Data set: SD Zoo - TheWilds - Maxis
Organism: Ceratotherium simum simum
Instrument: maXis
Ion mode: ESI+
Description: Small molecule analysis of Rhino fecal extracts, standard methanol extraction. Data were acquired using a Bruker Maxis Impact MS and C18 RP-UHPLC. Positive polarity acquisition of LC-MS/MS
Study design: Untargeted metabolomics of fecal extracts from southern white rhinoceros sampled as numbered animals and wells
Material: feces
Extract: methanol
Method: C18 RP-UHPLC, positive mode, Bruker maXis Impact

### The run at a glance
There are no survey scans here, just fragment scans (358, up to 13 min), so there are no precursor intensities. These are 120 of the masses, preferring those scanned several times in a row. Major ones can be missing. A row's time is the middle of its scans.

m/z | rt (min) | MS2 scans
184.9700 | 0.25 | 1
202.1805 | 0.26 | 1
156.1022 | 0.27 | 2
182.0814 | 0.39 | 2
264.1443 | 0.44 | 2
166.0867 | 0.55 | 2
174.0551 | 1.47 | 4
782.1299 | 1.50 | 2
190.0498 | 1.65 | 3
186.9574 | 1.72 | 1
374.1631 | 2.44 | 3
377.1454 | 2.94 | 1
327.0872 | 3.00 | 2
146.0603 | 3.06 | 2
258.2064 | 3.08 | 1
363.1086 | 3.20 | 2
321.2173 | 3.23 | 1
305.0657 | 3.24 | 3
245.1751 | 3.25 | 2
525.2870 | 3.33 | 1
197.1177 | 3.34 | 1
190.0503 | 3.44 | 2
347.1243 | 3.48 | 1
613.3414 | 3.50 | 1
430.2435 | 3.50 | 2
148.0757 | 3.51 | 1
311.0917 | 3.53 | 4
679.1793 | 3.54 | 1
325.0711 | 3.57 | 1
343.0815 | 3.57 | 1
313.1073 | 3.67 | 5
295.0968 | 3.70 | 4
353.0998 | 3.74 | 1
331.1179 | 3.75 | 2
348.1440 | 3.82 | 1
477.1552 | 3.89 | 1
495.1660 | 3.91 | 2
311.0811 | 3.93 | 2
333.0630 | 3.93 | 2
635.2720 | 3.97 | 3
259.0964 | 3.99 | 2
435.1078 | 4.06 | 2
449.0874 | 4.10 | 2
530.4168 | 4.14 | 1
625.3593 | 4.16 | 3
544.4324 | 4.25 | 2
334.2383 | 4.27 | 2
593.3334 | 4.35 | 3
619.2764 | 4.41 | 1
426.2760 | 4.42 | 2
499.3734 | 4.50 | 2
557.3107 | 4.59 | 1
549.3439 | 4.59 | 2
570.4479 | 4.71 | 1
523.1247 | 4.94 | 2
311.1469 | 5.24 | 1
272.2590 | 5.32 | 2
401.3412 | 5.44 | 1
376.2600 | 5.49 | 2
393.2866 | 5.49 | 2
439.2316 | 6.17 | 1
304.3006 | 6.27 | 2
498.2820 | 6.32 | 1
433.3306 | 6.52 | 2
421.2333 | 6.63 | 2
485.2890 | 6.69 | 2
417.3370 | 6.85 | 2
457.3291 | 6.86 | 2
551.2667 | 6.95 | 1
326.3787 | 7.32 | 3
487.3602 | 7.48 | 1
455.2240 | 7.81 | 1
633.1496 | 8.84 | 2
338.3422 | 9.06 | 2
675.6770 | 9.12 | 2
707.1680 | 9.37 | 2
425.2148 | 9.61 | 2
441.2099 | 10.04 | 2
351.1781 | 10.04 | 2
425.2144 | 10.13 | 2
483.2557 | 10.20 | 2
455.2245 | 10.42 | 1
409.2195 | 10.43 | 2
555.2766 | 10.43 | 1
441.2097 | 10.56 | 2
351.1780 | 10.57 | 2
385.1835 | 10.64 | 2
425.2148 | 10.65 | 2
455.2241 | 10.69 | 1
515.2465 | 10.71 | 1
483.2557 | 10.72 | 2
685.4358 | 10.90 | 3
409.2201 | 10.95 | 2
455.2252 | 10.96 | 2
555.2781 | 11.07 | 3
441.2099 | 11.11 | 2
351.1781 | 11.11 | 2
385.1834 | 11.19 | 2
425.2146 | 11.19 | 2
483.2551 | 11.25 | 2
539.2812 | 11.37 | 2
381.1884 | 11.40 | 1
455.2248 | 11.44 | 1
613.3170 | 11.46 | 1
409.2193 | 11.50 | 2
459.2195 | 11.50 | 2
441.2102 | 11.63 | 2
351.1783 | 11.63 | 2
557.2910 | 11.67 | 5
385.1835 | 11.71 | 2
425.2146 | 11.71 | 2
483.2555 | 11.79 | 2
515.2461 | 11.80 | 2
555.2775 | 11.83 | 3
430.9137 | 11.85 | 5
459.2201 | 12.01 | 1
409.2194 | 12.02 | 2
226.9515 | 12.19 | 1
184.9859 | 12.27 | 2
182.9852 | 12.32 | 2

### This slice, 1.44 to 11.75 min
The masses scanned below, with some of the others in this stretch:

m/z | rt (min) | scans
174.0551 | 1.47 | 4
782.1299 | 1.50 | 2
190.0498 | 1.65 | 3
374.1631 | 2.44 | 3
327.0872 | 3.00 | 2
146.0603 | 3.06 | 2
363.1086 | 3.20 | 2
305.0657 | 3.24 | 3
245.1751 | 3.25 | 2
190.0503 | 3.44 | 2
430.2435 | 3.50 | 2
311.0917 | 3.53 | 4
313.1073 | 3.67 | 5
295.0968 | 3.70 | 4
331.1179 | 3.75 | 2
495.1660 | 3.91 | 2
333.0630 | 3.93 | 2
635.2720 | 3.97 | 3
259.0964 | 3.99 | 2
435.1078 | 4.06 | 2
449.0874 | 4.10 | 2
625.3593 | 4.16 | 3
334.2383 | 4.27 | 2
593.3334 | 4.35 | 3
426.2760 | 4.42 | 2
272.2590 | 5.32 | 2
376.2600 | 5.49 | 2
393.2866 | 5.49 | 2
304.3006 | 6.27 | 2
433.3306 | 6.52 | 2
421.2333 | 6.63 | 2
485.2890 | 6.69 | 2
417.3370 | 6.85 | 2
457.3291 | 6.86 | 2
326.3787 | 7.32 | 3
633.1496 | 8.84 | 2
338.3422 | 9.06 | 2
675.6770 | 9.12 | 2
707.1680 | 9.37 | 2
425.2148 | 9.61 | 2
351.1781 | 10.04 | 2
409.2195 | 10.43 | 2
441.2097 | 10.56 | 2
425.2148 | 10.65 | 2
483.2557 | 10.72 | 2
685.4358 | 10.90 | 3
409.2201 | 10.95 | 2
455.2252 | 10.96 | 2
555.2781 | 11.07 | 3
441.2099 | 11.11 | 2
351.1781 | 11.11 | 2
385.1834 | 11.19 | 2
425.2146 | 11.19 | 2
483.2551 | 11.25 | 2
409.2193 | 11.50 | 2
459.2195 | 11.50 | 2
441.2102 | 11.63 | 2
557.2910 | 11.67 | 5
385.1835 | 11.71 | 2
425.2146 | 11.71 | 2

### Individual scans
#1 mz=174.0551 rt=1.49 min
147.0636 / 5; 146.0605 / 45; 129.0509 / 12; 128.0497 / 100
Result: The ion is C10H8NO2+. Class: Indoles and derivatives.
Peak assignments: 128.0497 C9H6N+; 146.0605 C9H8NO+

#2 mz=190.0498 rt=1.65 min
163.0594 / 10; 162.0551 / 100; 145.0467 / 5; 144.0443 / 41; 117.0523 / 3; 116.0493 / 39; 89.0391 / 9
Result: [M+H]+, C10H7NO3, c1ccc2c(O)cc(C(=O)O)nc2c1, Kynurenic acid [level 2] Ambiguous: 1-oxo-1,2-dihydroisoquinoline-3-carboxylic acid (O=C(O)c1cc2ccccc2c(=O)[nH]1) fits too. Belongs to Organoheterocyclic compounds / Quinolines and derivatives.
Peak assignments: 89.0391 C7H5+; 116.0493 C8H6N+; 144.0443 C9H6NO+; 162.0551 C9H8NO2+

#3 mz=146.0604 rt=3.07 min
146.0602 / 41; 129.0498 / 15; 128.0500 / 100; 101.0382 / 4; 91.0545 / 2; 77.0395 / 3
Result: The ion is C9H8NO+. Class: Isoquinolines and derivatives.
Peak assignments: 128.0500 C9H6N+; 146.0602 C9H8NO+ precursor

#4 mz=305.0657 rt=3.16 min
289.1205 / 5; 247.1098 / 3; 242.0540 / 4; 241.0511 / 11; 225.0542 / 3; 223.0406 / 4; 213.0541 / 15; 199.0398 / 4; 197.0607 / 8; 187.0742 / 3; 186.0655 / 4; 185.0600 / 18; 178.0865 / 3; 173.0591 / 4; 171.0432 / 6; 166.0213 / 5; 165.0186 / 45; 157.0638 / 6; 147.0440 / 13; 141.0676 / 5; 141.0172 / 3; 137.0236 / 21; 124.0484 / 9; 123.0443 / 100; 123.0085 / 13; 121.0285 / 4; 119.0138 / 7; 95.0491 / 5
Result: C15H13O7+; most likely C15H12O7 as [M+H]+. No structure assigned.
Peak assignments: 95.0491 C6H7O+; 137.0236 C7H5O3+; 147.0440 C9H7O2+; 157.0638 C11H9O+; 165.0186 C8H5O4+; 171.0432 C11H7O2+; 173.0591 C11H9O2+; 185.0600 C12H9O2+; 197.0607 C13H9O2+; 213.0541 C13H9O3+; 241.0511 C14H9O4+

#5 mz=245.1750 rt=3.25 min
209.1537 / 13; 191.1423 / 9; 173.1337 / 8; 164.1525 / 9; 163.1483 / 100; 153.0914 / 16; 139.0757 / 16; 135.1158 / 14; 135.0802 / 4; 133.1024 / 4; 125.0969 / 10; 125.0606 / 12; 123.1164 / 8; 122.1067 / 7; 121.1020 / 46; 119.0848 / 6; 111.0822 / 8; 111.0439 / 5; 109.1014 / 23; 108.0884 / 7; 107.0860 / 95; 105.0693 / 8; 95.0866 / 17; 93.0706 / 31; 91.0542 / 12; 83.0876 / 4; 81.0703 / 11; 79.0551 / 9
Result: C13H25O4+; most likely C13H24O4 as [M+H]+. No structure assigned. Class: Prenol lipids.
Peak assignments: 79.0551 C6H7+; 81.0703 C6H9+; 91.0542 C7H7+; 93.0706 C7H9+; 95.0866 C7H11+; 105.0693 C8H9+; 107.0860 C8H11+; 109.1014 C8H13+; 111.0439 C6H7O2+; 111.0822 C7H11O+; 119.0848 C9H11+; 121.1020 C9H13+; 123.1164 C9H15+; 125.0606 C7H9O2+; 125.0969 C8H13O+; 133.1024 C10H13+; 135.1158 C10H15+; 163.1483 C12H19+; 173.1337 C13H17+; 191.1423 C13H19O+; 209.1537 C13H21O2+

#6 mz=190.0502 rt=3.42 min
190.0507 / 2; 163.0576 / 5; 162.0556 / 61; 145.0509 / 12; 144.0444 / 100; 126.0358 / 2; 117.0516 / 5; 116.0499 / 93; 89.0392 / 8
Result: [M+H]+ of Kynurenic acid (C10H7NO3); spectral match. O=C(O)c1cc(O)c2ccccc2n1.
Peak assignments: 89.0392 C7H5+; 116.0499 C8H6N+; 144.0444 C9H6NO+; 162.0556 C9H8NO2+; 190.0507 C10H8NO3+ precursor

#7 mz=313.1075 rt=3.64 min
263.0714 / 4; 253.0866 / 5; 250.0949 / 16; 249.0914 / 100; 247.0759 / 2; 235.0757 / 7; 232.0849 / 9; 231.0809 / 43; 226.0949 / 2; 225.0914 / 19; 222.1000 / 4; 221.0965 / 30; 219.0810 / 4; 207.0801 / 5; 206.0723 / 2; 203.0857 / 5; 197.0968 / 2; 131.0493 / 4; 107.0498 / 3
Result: C18H17O5+; most likely C18H16O5 as [M+H]+. No structure assigned.
Peak assignments: 131.0493 C9H7O+; 203.0857 C16H11+; 207.0801 C15H11O+; 221.0965 C16H13O+; 225.0914 C15H13O2+; 231.0809 C17H11O+; 235.0757 C16H11O2+; 249.0914 C17H13O2+; 253.0866 C16H13O3+; 263.0714 C17H11O3+

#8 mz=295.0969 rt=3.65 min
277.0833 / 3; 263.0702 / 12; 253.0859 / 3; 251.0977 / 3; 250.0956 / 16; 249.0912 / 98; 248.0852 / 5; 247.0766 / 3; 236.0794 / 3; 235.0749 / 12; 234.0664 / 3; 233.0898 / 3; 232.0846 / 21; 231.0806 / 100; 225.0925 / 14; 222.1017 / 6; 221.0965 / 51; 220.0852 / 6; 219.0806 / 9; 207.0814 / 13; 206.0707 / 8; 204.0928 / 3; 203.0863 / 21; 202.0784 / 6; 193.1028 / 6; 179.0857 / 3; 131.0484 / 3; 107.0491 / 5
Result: The ion is C18H15O4+.
Peak assignments: 107.0491 C7H7O+; 193.1028 C15H13+; 203.0863 C16H11+; 207.0814 C15H11O+; 219.0806 C16H11O+; 221.0965 C16H13O+; 225.0925 C15H13O2+; 231.0806 C17H11O+; 235.0749 C16H11O2+; 249.0912 C17H13O2+; 263.0702 C17H11O3+

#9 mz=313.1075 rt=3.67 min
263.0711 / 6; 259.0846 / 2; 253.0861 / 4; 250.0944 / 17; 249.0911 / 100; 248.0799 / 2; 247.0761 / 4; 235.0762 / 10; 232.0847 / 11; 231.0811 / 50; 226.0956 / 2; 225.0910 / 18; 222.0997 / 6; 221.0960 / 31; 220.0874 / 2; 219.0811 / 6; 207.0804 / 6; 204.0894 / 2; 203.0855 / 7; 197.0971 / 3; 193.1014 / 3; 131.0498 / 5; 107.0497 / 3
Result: C18H17O5+; most likely C18H16O5 as [M+H]+. No structure assigned.
Peak assignments: 131.0498 C9H7O+; 203.0855 C16H11+; 207.0804 C15H11O+; 219.0811 C16H11O+; 221.0960 C16H13O+; 225.0910 C15H13O2+; 231.0811 C17H11O+; 235.0762 C16H11O2+; 249.0911 C17H13O2+; 263.0711 C17H11O3+

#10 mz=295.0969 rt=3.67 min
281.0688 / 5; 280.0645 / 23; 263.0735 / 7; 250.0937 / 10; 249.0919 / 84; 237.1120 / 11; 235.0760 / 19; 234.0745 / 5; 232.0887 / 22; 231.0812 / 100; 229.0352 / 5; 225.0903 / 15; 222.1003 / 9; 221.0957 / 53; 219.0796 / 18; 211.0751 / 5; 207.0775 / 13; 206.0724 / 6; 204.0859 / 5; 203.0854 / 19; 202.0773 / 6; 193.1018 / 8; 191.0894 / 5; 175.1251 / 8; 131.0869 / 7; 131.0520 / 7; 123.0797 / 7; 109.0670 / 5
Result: The ion is C18H15O4+.
Peak assignments: 131.0869 C10H11+; 193.1018 C15H13+; 203.0854 C16H11+; 211.0751 C14H11O2+; 219.0796 C16H11O+; 221.0957 C16H13O+; 225.0903 C15H13O2+; 231.0812 C17H11O+; 235.0760 C16H11O2+; 249.0919 C17H13O2+

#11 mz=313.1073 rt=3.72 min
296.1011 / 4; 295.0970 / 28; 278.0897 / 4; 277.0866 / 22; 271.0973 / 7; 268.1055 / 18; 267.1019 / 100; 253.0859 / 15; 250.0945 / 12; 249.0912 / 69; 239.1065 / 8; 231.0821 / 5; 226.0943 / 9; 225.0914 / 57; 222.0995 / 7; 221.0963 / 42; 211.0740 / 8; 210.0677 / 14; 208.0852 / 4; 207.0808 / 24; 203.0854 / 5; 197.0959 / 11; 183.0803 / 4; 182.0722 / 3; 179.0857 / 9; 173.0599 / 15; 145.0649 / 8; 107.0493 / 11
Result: The ion is C18H17O5+.
Peak assignments: 107.0493 C7H7O+; 145.0649 C10H9O+; 173.0599 C11H9O2+; 179.0857 C14H11+; 183.0803 C13H11O+; 197.0959 C14H13O+; 203.0854 C16H11+; 207.0808 C15H11O+; 211.0740 C14H11O2+; 221.0963 C16H13O+; 225.0914 C15H13O2+; 231.0821 C17H11O+; 239.1065 C16H15O2+; 249.0912 C17H13O2+; 253.0859 C16H13O3+; 267.1019 C17H15O3+; 271.0973 C16H15O4+; 277.0866 C18H13O3+; 295.0970 C18H15O4+

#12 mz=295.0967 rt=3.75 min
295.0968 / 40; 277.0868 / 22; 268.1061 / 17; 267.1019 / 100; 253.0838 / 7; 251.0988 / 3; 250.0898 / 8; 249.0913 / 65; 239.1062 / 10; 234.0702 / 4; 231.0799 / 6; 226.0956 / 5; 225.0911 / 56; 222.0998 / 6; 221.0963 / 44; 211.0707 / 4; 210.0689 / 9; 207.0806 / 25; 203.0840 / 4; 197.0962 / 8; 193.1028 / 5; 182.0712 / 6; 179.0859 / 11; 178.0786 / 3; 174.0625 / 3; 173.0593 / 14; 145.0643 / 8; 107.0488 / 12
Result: The ion is C18H15O4+.
Peak assignments: 107.0488 C7H7O+; 145.0643 C10H9O+; 173.0593 C11H9O2+; 179.0859 C14H11+; 193.1028 C15H13+; 197.0962 C14H13O+; 207.0806 C15H11O+; 221.0963 C16H13O+; 225.0911 C15H13O2+; 231.0799 C17H11O+; 239.1062 C16H15O2+; 249.0913 C17H13O2+; 267.1019 C17H15O3+; 277.0868 C18H13O3+; 295.0968 C18H15O4+ precursor

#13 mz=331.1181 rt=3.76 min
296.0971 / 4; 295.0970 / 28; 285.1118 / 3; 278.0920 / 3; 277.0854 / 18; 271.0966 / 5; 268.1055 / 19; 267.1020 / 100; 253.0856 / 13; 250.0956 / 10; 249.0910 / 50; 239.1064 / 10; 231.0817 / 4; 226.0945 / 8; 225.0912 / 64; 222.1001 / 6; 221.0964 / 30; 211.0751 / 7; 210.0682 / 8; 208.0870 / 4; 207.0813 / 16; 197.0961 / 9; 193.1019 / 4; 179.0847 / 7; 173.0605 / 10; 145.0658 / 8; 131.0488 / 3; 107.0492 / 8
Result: C18H19O6+; most likely C18H18O6 as [M+H]+. No structure assigned.
Peak assignments: 107.0492 C7H7O+; 145.0658 C10H9O+; 173.0605 C11H9O2+; 179.0847 C14H11+; 193.1019 C15H13+; 197.0961 C14H13O+; 207.0813 C15H11O+; 211.0751 C14H11O2+; 221.0964 C16H13O+; 225.0912 C15H13O2+; 239.1064 C16H15O2+; 249.0910 C17H13O2+; 253.0856 C16H13O3+; 267.1020 C17H15O3+; 271.0966 C16H15O4+; 277.0854 C18H13O3+; 295.0970 C18H15O4+

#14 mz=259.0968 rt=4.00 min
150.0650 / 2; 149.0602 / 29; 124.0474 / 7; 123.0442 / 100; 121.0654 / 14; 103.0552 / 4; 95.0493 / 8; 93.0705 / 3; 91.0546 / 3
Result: The ion is C15H15O4+.
Peak assignments: 95.0493 C6H7O+; 103.0552 C8H7+; 121.0654 C8H9O+; 149.0602 C9H9O2+

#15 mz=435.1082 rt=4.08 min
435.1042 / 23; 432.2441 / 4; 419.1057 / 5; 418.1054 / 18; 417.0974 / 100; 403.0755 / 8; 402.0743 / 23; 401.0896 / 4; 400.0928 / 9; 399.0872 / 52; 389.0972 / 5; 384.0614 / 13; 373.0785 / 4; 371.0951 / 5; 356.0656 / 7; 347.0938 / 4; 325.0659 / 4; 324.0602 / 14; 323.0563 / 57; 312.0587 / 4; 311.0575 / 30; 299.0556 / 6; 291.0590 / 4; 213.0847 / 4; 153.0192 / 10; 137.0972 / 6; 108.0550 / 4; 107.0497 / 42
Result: C24H19O8+; most likely C24H18O8 as [M+H]+. No structure assigned.
Peak assignments: 107.0497 C7H7O+; 153.0192 C7H5O4+; 299.0556 C16H11O6+; 311.0575 C17H11O6+; 323.0563 C18H11O6+; 371.0951 C23H15O5+; 399.0872 C24H15O6+; 417.0974 C24H17O7+; 435.1042 C24H19O8+ precursor

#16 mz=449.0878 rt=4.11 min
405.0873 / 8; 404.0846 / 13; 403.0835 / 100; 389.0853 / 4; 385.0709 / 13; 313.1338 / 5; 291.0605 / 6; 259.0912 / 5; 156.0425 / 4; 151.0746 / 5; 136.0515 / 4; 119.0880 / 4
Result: C24H17O9+; most likely C24H16O9 as [M+H]+. No structure assigned.
Chance of each structure for C24H16O9 [M+H]+: CC(C(=O)O)c1c(O)cc2c(c1C(=O)O)C1(OC(=O)c3ccccc31)c1ccc(O)cc1O2, p=0.04; 11-O-Demethyl-6-deoxypradinone I, Cc1cc2c(c(O)c1C(=O)O)-c1c(cc3c(c1O)C(=O)c1cc(O)cc(O)c1C3=O)CC2O, p=0.04; CC(C(=O)O)c1ccc2c(c1C(=O)O)C(=O)OC21c2ccc(O)cc2Oc2cc(O)ccc21, p=0.04; something else, p=0.88
Peak assignments: 385.0709 C23H13O6+; 403.0835 C23H15O7+

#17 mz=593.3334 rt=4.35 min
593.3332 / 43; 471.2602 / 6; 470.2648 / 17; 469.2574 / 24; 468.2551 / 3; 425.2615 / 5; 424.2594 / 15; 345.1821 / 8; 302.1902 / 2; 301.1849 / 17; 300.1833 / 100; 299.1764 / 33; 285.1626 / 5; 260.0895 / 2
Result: C33H45N4O6+; most likely C33H44N4O6 as [M+H]+. No structure assigned. Class: Tetrapyrroles and derivatives.
Chance of each structure for C33H44N4O6 [M+H]+: Urobilinogen, CCC1=C(C)C(Cc2[nH]c(Cc3[nH]c(CC4NC(=O)C(C)=C4CC)c(C)c3CCC(=O)O)c(CCC(=O)O)c2C)NC1=O, p=0.49; CCC=C(C)C(Cc1[nH]c(C=C2N=C(CC3NC(=O)C(C)=C3CC)C(C)=C2CCC(=O)O)c(CCC(=O)O)c1C)NC=O, p=0.04; something else, p=0.47
Peak assignments: 299.1764 C18H23N2O2+; 345.1821 C19H25N2O4+; 424.2594 C25H34N3O3+; 469.2574 C28H37O6+; 470.2648 C26H36N3O5+; 593.3332 C33H45N4O6+ precursor

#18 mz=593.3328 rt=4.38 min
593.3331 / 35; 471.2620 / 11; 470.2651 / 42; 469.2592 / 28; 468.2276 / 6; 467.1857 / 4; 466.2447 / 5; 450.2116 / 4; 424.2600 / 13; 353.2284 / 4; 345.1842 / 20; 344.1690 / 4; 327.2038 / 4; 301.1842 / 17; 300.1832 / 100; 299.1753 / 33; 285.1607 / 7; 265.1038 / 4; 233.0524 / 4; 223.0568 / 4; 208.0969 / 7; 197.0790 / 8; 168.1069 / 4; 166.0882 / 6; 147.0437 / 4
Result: C33H45N4O6+; most likely C33H44N4O6 as [M+H]+. No structure assigned. Class: Tetrapyrroles and derivatives.
Chance of each structure for C33H44N4O6 [M+H]+: Urobilinogen, CCC1=C(C)C(Cc2[nH]c(Cc3[nH]c(CC4NC(=O)C(C)=C4CC)c(C)c3CCC(=O)O)c(CCC(=O)O)c2C)NC1=O, p=0.49; CCC=C(C)C(Cc1[nH]c(C=C2N=C(CC3NC(=O)C(C)=C3CC)C(C)=C2CCC(=O)O)c(CCC(=O)O)c1C)NC=O, p=0.04; something else, p=0.47
Peak assignments: 147.0437 C9H7O2+; 208.0969 C11H14NO3+; 285.1607 C17H21N2O2+; 299.1753 C18H23N2O2+; 424.2600 C25H34N3O3+; 469.2592 C28H37O6+; 470.2651 C26H36N3O5+; 593.3331 C33H45N4O6+ precursor

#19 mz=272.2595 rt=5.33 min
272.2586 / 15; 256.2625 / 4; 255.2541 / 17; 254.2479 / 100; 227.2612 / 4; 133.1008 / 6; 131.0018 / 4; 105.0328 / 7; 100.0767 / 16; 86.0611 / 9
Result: C16H34NO2+; most likely C16H33NO2 as [M+H]+. No structure assigned.
Chance of each structure for C16H33NO2 [M+H]+: CCCCCCCCCCCCN1CCOC(O)C1 (in silico), p=0.11; something else, p=0.89
Peak assignments: 86.0611 C4H8NO+; 100.0767 C5H10NO+; 133.1008 C10H13+; 254.2479 C16H32NO+; 272.2586 C16H34NO2+ precursor

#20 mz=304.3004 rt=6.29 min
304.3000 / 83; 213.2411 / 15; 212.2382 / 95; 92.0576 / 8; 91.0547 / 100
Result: [M]+ of C21H38N: Benzododecinium, CCCCCCCCCCCC[N+](C)(C)Cc1ccccc1, or an isomer much like it. Class: Benzene and substituted derivatives.
Peak assignments: 91.0547 C7H7+; 212.2382 C14H30N+; 304.3000 C21H38N+ precursor

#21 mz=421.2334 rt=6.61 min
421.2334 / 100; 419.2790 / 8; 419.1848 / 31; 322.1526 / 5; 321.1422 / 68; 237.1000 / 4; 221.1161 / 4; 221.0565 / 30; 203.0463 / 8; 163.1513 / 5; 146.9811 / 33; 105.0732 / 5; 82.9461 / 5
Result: C18H39NaO7P+; most likely C18H39O7P as [M+Na]+. No structure assigned.
Chance of each structure for C18H39O7P [M+Na]+: Tri(butoxyethyl)phosphate, CCCCOCCOP(=O)(OCCOCCCC)OCCOCCCC, p=0.16; something else, p=0.84
Peak assignments: 146.9811 C2H5NaO4P+; 321.1422 C12H27NaO6P+; 421.2334 C18H39NaO7P+ precursor

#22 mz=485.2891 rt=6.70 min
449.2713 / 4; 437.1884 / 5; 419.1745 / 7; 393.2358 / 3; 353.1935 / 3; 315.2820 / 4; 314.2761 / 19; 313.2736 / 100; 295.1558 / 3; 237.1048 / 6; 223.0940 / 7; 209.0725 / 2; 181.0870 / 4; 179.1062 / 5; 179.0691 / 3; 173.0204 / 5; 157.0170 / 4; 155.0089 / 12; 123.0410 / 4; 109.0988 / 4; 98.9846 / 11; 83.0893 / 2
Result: [M+H]+ of C22H45O9P. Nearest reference: LPG 16:0; the fit is partial.
Peak assignments: 173.0204 C3H10O6P+; 313.2736 C19H37O3+

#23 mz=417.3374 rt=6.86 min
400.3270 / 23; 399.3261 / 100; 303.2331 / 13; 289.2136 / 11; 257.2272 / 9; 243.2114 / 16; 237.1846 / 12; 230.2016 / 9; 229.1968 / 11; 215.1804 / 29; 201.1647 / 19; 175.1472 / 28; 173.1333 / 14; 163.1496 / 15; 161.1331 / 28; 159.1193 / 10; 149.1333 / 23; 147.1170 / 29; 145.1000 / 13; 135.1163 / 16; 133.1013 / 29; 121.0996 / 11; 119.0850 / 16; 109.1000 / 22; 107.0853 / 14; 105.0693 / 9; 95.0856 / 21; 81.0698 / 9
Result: The ion is C27H45O3+. Class: Steroids and steroid derivatives.
Peak assignments: 81.0698 C6H9+; 95.0856 C7H11+; 105.0693 C8H9+; 107.0853 C8H11+; 109.1000 C8H13+; 119.0850 C9H11+; 133.1013 C10H13+; 135.1163 C10H15+; 145.1000 C11H13+; 147.1170 C11H15+; 149.1333 C11H17+; 161.1331 C12H17+; 163.1496 C12H19+; 173.1333 C13H17+; 175.1472 C13H19+; 201.1647 C15H21+; 215.1804 C16H23+; 229.1968 C17H25+; 237.1846 C15H25O2+; 243.2114 C18H27+; 257.2272 C19H29+; 303.2331 C20H31O2+; 399.3261 C27H43O2+

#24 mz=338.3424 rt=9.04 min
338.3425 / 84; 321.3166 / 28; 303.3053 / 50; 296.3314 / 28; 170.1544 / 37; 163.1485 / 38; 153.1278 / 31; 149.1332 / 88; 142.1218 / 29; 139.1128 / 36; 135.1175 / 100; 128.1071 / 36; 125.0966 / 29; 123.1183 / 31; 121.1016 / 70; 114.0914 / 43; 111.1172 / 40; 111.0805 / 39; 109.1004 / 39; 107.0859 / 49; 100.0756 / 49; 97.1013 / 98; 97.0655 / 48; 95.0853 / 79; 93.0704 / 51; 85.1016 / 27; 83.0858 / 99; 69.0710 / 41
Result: The ion is C22H44NO+.
Peak assignments: 69.0710 C5H9+; 83.0858 C6H11+; 85.1016 C6H13+; 93.0704 C7H9+; 95.0853 C7H11+; 97.0655 C6H9O+; 97.1013 C7H13+; 100.0756 C5H10NO+; 107.0859 C8H11+; 109.1004 C8H13+; 111.0805 C7H11O+; 111.1172 C8H15+; 114.0914 C6H12NO+; 121.1016 C9H13+; 123.1183 C9H15+; 125.0966 C8H13O+; 128.1071 C7H14NO+; 135.1175 C10H15+; 139.1128 C9H15O+; 142.1218 C8H16NO+; 149.1332 C11H17+; 153.1278 C10H17O+; 163.1485 C12H19+; 170.1544 C10H20NO+; 296.3314 C20H42N+; 303.3053 C22H39+; 321.3166 C22H41O+; 338.3425 C22H44NO+ precursor

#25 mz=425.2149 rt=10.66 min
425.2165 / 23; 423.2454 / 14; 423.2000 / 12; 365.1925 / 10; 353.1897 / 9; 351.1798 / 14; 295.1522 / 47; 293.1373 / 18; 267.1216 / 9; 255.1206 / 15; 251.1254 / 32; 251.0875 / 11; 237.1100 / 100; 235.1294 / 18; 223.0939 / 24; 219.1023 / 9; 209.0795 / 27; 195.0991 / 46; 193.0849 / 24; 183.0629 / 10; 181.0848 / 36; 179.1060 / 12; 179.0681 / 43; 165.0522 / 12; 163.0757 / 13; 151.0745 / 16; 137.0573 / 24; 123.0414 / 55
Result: C20H34NaO8+; most likely C20H34O8 as [M+Na]+. No structure assigned.
Peak assignments: 137.0573 C6H10NaO2+; 163.0757 C10H11O2+; 165.0522 C7H10NaO3+; 179.0681 C8H12NaO3+; 183.0629 C7H12NaO4+; 195.0991 C9H16NaO3+; 219.1023 C13H15O3+; 223.0939 C10H16NaO4+; 235.1294 C12H20NaO3+; 251.0875 C11H16NaO5+; 251.1254 C12H20NaO4+; 255.1206 C11H20NaO5+; 293.1373 C14H22NaO5+; 365.1925 C18H30NaO6+; 425.2165 C20H34NaO8+ precursor

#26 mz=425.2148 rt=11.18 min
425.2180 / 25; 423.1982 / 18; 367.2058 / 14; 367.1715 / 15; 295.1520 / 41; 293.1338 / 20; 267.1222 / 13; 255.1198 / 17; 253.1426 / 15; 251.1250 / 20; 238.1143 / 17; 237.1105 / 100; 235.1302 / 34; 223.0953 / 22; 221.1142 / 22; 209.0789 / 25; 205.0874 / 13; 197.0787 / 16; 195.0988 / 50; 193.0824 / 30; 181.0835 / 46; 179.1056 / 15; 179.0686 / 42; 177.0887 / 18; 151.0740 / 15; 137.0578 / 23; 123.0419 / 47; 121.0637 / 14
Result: C20H34NaO8+; most likely C20H34O8 as [M+Na]+. No structure assigned.
Peak assignments: 137.0578 C6H10NaO2+; 151.0740 C7H12NaO2+; 177.0887 C9H14NaO2+; 179.0686 C8H12NaO3+; 181.0835 C8H14NaO3+; 193.0824 C9H14NaO3+; 195.0988 C9H16NaO3+; 197.0787 C8H14NaO4+; 205.0874 C12H13O3+; 209.0789 C9H14NaO4+; 221.1142 C11H18NaO3+; 235.1302 C12H20NaO3+; 251.1250 C12H20NaO4+; 255.1198 C11H20NaO5+; 293.1338 C14H22NaO5+; 367.1715 C17H28NaO7+; 425.2180 C20H34NaO8+ precursor

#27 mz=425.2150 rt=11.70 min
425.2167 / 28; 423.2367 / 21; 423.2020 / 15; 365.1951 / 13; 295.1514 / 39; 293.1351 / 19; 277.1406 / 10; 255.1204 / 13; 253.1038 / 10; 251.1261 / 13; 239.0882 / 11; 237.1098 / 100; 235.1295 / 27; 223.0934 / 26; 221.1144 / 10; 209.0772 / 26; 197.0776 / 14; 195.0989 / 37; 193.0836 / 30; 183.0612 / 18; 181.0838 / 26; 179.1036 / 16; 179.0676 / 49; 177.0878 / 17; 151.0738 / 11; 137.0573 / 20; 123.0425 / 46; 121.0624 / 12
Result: C20H34NaO8+; most likely C20H34O8 as [M+Na]+. No structure assigned.
Peak assignments: 121.0624 C6H10NaO+; 137.0573 C6H10NaO2+; 151.0738 C7H12NaO2+; 177.0878 C9H14NaO2+; 179.0676 C8H12NaO3+; 179.1036 C9H16NaO2+; 181.0838 C8H14NaO3+; 193.0836 C9H14NaO3+; 195.0989 C9H16NaO3+; 197.0776 C8H14NaO4+; 209.0772 C9H14NaO4+; 221.1144 C11H18NaO3+; 223.0934 C10H16NaO4+; 235.1295 C12H20NaO3+; 239.0882 C10H16NaO5+; 253.1038 C11H18NaO5+; 255.1204 C11H20NaO5+; 277.1406 C14H22NaO4+; 293.1351 C14H22NaO5+; 295.1514 C14H24NaO5+; 365.1951 C18H30NaO6+; 425.2167 C20H34NaO8+ precursor

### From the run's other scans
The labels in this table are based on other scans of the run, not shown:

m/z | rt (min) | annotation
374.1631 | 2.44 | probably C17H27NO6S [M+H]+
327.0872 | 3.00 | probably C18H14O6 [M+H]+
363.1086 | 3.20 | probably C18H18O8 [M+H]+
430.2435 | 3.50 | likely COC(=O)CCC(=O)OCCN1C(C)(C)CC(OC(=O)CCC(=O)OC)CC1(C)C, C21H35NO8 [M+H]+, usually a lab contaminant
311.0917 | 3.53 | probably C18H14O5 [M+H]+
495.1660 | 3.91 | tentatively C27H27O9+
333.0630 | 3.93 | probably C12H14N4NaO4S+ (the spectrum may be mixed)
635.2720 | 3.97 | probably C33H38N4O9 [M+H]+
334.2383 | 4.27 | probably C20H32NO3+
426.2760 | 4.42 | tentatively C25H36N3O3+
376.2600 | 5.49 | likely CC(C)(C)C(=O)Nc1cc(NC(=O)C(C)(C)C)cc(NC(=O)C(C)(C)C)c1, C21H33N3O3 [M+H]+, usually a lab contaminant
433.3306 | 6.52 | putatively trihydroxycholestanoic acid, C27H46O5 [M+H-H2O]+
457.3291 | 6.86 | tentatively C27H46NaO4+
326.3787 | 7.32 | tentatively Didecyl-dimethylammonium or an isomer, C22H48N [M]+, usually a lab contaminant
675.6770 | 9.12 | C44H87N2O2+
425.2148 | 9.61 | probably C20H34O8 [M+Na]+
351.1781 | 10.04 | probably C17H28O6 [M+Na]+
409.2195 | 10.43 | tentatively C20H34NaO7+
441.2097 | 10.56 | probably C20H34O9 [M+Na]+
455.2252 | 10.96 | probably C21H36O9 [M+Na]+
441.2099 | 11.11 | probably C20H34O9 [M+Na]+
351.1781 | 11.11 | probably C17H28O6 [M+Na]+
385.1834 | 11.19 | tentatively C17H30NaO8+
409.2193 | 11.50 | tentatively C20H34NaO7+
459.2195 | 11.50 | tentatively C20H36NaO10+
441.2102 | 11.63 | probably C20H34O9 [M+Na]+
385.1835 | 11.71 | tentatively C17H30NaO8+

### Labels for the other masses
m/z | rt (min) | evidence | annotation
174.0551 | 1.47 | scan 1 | C10H8NO2+
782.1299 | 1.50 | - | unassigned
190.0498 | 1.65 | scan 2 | putatively Kynurenic acid or an isomer, C10H7NO3 [M+H]+
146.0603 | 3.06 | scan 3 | C9H8NO+
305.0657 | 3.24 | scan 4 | probably C15H12O7 [M+H]+
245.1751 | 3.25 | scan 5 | probably C13H24O4 [M+H]+
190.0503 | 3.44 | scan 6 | putatively Kynurenic acid, C10H7NO3 [M+H]+
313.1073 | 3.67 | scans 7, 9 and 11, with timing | probably [M+H-H2O]+ of the molecule that gives 331.1179 (C18H18O6)
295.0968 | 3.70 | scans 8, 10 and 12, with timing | probably [M+H-2H2O]+ of the molecule that gives 331.1179 (C18H18O6)
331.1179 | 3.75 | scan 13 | probably C18H18O6 [M+H]+
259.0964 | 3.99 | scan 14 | C15H15O4+
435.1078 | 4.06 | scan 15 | probably C24H18O8 [M+H]+
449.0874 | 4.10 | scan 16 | probably C24H16O9 [M+H]+
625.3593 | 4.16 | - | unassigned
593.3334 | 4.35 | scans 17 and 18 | probably C33H44N4O6 [M+H]+
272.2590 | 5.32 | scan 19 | probably C16H33NO2 [M+H]+
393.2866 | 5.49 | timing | probably [M+NH4]+ of the molecule that gives 376.2600 (C21H33N3O3), usually a lab contaminant
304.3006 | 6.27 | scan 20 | Benzododecinium or an isomer, C21H38N [M]+, usually a lab contaminant
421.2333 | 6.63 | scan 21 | probably C18H39O7P [M+Na]+
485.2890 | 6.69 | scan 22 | tentatively LPG 16:0 or an isomer, C22H45O9P [M+H]+
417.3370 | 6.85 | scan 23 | C27H45O3+
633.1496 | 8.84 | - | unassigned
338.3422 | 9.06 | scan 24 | C22H44NO+
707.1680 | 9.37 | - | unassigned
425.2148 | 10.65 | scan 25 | probably C20H34O8 [M+Na]+
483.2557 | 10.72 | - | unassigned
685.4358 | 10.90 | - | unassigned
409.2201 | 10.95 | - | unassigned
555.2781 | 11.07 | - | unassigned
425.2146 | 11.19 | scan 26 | probably C20H34O8 [M+Na]+
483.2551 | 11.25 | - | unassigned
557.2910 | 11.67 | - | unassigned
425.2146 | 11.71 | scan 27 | probably C20H34O8 [M+Na]+

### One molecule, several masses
- At 3.75 min, 3 masses probably come from one molecule, C18H18O6: 331.1179 [M+H]+, 313.1073 [M+H-H2O]+ and 295.0968 [M+H-2H2O]+.
- At 5.49 min, 2 masses probably come from one molecule, likely CC(C)(C)C(=O)Nc1cc(NC(=O)C(C)(C)C)cc(NC(=O)C(C)(C)C)c1 (C21H33N3O3), usually a lab contaminant: 376.2600 [M+H]+ and 393.2866 [M+NH4]+.